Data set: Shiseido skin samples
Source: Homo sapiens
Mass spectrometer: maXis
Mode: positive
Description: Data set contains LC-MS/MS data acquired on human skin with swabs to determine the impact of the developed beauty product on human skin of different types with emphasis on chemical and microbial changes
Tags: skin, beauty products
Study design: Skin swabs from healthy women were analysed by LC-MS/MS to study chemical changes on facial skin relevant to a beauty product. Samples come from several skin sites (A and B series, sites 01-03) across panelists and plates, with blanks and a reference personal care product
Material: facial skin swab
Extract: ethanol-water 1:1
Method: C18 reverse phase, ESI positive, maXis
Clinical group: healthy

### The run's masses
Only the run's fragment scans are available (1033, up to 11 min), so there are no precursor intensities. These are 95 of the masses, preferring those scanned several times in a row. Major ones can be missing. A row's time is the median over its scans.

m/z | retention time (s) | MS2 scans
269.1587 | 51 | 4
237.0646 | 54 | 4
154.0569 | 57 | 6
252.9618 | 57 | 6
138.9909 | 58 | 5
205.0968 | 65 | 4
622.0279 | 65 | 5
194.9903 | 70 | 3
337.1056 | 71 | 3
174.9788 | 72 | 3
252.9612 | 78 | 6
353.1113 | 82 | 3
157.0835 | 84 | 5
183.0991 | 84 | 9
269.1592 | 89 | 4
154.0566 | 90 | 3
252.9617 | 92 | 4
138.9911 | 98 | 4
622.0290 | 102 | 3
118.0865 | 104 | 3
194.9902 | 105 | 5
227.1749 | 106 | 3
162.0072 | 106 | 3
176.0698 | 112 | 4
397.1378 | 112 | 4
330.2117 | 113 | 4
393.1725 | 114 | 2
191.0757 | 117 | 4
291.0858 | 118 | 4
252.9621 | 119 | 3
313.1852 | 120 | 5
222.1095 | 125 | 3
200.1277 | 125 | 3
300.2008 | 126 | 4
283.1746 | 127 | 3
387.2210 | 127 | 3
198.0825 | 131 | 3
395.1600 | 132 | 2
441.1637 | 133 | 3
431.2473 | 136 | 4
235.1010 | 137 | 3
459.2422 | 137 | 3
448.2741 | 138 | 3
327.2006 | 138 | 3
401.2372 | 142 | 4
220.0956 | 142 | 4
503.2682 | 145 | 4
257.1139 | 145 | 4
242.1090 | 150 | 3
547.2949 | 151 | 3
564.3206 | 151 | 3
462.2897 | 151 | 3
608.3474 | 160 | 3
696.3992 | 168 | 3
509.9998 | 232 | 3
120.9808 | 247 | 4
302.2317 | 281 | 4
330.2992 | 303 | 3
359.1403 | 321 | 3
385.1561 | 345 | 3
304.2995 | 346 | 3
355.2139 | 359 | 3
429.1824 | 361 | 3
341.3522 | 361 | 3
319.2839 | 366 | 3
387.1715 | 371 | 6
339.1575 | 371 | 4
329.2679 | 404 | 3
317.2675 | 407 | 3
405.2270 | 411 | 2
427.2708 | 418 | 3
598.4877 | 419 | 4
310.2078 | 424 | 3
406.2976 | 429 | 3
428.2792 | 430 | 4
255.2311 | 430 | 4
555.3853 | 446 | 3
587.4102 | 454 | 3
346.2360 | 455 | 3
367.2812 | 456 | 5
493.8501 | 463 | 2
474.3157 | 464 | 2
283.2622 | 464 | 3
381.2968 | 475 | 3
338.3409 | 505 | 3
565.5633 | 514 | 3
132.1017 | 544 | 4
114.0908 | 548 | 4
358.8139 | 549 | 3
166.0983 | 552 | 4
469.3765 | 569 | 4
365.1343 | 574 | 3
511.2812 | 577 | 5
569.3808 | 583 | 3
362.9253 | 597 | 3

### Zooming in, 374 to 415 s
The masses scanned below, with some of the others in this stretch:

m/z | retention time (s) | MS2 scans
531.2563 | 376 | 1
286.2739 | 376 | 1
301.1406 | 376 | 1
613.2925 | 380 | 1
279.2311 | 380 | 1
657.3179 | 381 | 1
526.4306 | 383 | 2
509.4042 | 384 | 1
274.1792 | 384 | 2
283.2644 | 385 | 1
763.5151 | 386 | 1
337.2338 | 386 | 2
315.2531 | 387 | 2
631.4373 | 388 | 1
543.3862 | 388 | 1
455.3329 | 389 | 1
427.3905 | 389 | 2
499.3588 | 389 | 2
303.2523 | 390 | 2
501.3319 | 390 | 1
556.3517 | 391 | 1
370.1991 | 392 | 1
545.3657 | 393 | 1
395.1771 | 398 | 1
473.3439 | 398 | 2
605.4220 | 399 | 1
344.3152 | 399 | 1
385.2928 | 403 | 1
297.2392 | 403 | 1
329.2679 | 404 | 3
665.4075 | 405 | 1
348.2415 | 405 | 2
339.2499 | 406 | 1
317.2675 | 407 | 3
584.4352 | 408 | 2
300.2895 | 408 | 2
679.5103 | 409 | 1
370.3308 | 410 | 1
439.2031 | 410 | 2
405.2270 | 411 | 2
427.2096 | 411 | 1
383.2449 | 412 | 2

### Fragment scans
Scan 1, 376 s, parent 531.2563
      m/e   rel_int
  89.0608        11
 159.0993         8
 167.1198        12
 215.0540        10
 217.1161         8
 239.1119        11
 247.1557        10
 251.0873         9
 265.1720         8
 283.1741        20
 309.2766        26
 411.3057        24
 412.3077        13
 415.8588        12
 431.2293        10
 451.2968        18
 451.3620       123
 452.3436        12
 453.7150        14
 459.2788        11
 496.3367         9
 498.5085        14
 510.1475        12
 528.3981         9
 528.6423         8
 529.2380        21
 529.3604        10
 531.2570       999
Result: By mass alone: 167.1198 C9H15N2O+, 89.0608 C4H9O2+.

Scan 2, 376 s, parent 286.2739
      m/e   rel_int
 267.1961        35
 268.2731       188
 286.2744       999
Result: Composition C17H36NO2+; not identified further. A better scan would help confirm this.

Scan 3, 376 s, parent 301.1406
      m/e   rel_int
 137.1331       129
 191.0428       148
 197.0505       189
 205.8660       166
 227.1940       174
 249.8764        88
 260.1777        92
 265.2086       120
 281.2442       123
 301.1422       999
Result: Composition C16H22NaO4+; not identified further. This ion alone may not settle the call.

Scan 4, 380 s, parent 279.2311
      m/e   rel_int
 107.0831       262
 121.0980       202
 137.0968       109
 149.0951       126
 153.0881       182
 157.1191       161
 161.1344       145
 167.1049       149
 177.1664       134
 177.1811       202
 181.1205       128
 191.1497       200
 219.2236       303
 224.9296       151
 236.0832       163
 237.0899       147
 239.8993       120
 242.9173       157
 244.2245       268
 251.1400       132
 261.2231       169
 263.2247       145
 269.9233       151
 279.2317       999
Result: Composition C18H31O2+; not identified further. A better scan would help confirm this. Much of the strong signal is not assigned to this ion.

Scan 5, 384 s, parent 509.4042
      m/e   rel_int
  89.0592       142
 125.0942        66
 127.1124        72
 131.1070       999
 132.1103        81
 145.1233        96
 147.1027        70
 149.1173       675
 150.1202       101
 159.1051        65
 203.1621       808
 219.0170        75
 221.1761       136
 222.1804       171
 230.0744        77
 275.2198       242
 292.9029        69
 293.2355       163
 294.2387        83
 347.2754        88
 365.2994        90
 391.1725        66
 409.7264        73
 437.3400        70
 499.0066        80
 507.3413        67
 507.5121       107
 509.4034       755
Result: Tentative composition C27H57O8+. A better scan would help confirm this. Confidence 0.73.
Ranked candidates for C27H56O8 [M+H]+: OCCCCOCCCCOCCCCOCCCCOCCCCOCCCCOCCCO (in silico): 10%; other: 90%
Peaks: 127.1124 C8H15O+; 131.1070 C7H15O2+; 145.1233 C8H17O2+; 147.1027 C7H15O3+; 149.1173 C7H17O3+; 203.1621 C11H23O3+; 221.1761 C11H25O4+; 275.2198 C15H31O4+; 293.2355 C15H33O5+; 347.2754 C19H39O5+; 509.4034 precursor

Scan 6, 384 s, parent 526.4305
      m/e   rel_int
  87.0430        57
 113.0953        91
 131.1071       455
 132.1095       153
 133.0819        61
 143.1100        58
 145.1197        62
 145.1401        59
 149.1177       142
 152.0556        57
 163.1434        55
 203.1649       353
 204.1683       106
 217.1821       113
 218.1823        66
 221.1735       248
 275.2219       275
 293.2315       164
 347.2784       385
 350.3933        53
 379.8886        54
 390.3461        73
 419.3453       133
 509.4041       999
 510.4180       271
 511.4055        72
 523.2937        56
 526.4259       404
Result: Neutral losses: NH3 to 509.4041. By mass alone: 87.0430 C4H7O2+.

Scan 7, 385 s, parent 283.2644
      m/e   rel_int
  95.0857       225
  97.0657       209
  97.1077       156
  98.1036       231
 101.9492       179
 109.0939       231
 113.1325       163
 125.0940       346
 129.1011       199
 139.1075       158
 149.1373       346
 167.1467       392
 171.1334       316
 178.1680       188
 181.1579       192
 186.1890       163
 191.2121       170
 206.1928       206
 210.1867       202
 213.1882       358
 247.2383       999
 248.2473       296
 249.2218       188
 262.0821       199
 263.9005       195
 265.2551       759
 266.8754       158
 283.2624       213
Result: Neutral losses: H2O to 265.2551. By mass alone: 113.1325 C8H17+.

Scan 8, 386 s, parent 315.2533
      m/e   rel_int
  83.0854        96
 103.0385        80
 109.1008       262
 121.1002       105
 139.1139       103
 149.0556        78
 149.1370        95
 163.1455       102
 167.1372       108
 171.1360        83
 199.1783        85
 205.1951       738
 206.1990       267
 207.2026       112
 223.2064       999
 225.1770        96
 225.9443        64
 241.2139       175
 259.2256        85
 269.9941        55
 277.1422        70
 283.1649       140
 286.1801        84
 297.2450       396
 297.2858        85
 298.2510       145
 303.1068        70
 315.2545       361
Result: Ion C18H35O4+, likely [M+H]+ of C18H34O4; structure open. Confidence 0.87.
Peaks: 83.0854 C6H11+; 103.0385 C4H7O3+; 109.1008 C8H13+; 121.1002 C9H13+; 205.1951 C15H25+; 223.2064 C15H27O+ loss of C3H8O3; 241.2139 C15H29O2+ loss of C3H6O2; 259.2256 C15H31O3+ loss of C3H4O; 297.2450 C18H33O3+ loss of H2O; 315.2545 precursor

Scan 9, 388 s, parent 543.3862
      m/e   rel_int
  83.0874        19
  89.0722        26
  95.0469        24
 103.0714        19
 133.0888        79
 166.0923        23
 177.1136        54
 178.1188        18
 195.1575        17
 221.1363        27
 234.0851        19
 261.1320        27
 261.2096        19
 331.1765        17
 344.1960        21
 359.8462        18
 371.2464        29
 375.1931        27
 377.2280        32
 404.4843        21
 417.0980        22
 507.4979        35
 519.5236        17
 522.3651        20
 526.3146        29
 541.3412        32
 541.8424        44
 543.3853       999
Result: By mass alone: 89.0722 C3H9N2O+, 83.0874 C6H11+.

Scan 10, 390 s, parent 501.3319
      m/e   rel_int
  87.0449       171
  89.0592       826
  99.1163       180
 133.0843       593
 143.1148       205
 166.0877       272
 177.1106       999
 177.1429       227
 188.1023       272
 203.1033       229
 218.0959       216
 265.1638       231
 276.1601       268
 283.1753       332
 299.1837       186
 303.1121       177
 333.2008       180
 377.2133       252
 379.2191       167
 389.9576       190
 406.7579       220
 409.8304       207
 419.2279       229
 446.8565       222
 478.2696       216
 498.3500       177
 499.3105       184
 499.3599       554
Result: By mass alone: 99.1163 C7H15+, 89.0592 C4H9O2+, 87.0449 C4H7O2+. Commonly read as 89.0592 (polyethylene glycol unit), though other structures fit.

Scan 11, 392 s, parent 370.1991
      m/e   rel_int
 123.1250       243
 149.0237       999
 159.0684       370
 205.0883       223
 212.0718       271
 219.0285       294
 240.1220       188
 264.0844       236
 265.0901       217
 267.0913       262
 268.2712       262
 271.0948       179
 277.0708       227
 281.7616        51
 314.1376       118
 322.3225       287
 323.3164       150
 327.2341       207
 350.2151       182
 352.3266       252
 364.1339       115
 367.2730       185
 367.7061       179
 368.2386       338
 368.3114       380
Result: Composition C22H28NO4+; not identified further. A better scan would help confirm this.

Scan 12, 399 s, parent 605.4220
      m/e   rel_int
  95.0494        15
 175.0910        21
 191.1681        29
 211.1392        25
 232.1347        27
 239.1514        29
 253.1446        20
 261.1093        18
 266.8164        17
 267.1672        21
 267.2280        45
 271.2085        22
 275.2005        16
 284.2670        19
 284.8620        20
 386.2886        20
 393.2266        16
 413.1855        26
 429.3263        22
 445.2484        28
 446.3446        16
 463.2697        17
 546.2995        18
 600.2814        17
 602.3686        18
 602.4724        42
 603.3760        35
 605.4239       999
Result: Tentative composition C30H62NaO10+. This ion alone may not settle the call.

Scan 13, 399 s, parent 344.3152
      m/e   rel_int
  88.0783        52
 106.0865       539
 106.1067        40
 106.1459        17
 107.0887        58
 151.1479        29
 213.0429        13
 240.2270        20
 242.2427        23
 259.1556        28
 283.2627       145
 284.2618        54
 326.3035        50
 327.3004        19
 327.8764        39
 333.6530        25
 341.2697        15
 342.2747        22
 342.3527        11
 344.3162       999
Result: Tentative composition C20H42NO3+. A better scan would help confirm this. Confidence 0.85.
Ranked candidates for C20H41NO3 [M+H]+: N-[2-(2-hydroxyethoxy)ethyl]hexadecanamide, CCCCCCCCCCCCCCCC(=O)NCCOCCO: 14%; other: 86%
Peaks: 106.0865 C4H12NO2+; 151.1479 C11H19+; 283.2627 C18H35O2+ loss of C2H7NO; 284.2618 C17H34NO2+ loss of C3H8O; 326.3035 C20H40NO2+ loss of H2O; 344.3162 precursor

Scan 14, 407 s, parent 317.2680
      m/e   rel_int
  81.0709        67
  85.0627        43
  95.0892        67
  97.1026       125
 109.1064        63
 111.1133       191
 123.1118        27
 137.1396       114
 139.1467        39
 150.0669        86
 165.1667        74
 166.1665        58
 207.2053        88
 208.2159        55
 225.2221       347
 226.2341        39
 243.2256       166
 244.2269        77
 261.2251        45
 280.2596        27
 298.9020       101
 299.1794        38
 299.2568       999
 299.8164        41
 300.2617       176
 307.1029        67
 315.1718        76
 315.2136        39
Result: Likely the lipid MG 15:0 (C18H36O4, [M+H]+). Confidence 0.74.
Peaks: 81.0709 C6H9+; 97.1026 C7H13+; 225.2221 C15H29O+ loss of C3H8O3; 299.2568 C18H35O3+ loss of H2O

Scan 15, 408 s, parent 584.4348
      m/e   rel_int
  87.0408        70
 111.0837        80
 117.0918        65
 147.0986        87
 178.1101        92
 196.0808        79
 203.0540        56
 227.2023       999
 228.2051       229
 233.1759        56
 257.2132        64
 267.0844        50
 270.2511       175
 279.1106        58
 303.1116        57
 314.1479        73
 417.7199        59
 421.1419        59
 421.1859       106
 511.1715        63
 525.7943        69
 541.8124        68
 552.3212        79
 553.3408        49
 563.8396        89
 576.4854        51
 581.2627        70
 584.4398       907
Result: Tentatively CCCCCCCCCCCC(=O)OCCOCCOCCOCCOCCOCCOCCOCCOC or a related isomer (C29H58O10, [M+NH4]+). Confidence 0.67. Likely class: Fatty Acyls. A better scan would help confirm this.
Peaks: 117.0918 C6H13O2+; 196.0808 C6H14NO6+; 203.0540 C8H11O6+; 227.2023 C14H27O2+; 233.1759 C12H25O4+; 257.2132 C15H29O3+; 314.1479 C11H24NO9+; 584.4398 precursor

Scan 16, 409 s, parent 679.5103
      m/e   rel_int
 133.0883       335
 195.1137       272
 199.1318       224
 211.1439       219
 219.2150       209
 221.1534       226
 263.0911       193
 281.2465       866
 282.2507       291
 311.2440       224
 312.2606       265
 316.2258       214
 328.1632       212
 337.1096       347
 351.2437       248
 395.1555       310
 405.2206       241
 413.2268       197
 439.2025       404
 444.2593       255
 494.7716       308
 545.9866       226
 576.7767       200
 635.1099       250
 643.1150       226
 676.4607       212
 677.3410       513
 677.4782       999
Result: Tentative composition C38H72NaO8+. This ion alone may not settle the call.

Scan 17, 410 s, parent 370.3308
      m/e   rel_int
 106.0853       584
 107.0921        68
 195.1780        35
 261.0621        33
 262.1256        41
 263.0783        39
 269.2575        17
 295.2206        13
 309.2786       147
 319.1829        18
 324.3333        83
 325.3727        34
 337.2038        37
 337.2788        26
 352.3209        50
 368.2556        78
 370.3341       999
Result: Composition C22H44NO3+; not identified further. A better scan would help confirm this. Confidence 0.96.
Peaks: 106.0853 C4H12NO2+; 309.2786 C20H37O2+ loss of C2H7NO; 352.3209 C22H42NO2+ loss of H2O; 370.3341 precursor

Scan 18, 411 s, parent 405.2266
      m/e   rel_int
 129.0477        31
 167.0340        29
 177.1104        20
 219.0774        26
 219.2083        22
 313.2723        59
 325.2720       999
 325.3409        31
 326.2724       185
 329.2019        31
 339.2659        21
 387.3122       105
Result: [M+Na]+ of C18H38O6S; probably 2-(2-tetradecoxyethoxy)ethyl hydrogen sulfate, CCCCCCCCCCCCCCOCCOCCOS(=O)(=O)O or a near isomer. Confidence 0.70. Likely class: Organic sulfuric acids and derivatives. This ion alone may not settle the call.
Peaks: 325.2720 C18H38NaO3+ loss of SO3

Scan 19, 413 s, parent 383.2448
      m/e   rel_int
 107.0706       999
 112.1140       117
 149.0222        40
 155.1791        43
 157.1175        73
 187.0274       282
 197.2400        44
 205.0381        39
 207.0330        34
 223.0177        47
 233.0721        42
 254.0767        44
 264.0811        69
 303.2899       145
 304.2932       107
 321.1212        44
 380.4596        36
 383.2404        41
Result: Comes out with scan 18, and together they fit one molecule, C18H38O6S, as [M+Na]+ there and [M+H]+ here. The ion is then C18H39O6S+.
Peaks: 107.0706 C4H11O3+; 155.1791 C11H23+; 187.0274 C4H11O6S+; 303.2899 C18H39O3+ loss of SO3

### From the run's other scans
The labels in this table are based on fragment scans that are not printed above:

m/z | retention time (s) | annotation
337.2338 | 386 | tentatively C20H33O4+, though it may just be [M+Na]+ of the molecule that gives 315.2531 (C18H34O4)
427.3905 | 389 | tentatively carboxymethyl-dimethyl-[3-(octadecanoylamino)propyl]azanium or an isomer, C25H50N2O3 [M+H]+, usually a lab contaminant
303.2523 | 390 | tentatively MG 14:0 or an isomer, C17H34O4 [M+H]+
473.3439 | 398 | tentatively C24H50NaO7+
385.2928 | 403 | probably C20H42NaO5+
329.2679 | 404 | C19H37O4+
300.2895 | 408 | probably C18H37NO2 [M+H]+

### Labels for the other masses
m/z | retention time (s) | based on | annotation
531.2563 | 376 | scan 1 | unlabelled
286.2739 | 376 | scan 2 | probably C17H36NO2+
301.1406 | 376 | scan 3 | probably C16H22NaO4+
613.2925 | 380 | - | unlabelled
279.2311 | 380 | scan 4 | probably C18H31O2+ (the spectrum may be mixed)
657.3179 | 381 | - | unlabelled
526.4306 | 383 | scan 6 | unlabelled
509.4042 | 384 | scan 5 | tentatively C27H57O8+
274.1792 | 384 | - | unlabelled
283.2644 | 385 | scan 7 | unlabelled
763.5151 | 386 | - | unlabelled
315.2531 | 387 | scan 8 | probably C18H34O4 [M+H]+
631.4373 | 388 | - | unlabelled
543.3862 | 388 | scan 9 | unlabelled
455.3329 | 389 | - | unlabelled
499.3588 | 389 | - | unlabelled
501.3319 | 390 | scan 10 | unlabelled
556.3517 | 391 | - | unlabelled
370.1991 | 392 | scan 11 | probably C22H28NO4+
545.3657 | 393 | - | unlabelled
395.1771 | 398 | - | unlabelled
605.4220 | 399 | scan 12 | tentatively C30H62NaO10+
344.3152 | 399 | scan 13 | tentatively C20H42NO3+
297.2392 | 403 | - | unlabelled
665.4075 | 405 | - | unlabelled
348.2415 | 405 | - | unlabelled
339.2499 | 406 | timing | probably [M+Na]+ of the molecule that gives 317.2675 (likely MG 15:0)
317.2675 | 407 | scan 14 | likely MG 15:0, C18H36O4 [M+H]+
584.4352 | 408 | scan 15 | tentatively CCCCCCCCCCCC(=O)OCCOCCOCCOCCOCCOCCOCCOCCOC or an isomer, C29H58O10 [M+NH4]+, usually a lab contaminant
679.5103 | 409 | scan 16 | tentatively C38H72NaO8+
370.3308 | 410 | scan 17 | probably C22H44NO3+
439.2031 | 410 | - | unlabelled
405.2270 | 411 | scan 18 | likely 2-(2-tetradecoxyethoxy)ethyl hydrogen sulfate or an isomer, C18H38O6S [M+Na]+, usually a lab contaminant
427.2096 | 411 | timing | probably [M+2Na-H]+ of the molecule that gives 405.2270 (C18H38O6S), usually a lab contaminant
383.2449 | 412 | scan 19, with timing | probably [M+H]+ of the molecule that gives 405.2270 (C18H38O6S), usually a lab contaminant

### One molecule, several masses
- At 407 s, 2 masses probably come from one molecule, likely MG 15:0 (C18H36O4): 317.2675 [M+H]+ and 339.2499 [M+Na]+.
- At 411 s, 3 masses probably come from one molecule, likely 2-(2-tetradecoxyethoxy)ethyl hydrogen sulfate or an isomer (C18H38O6S), usually a lab contaminant: 405.2270 [M+Na]+, 383.2449 [M+H]+ and 427.2096 [M+2Na-H]+.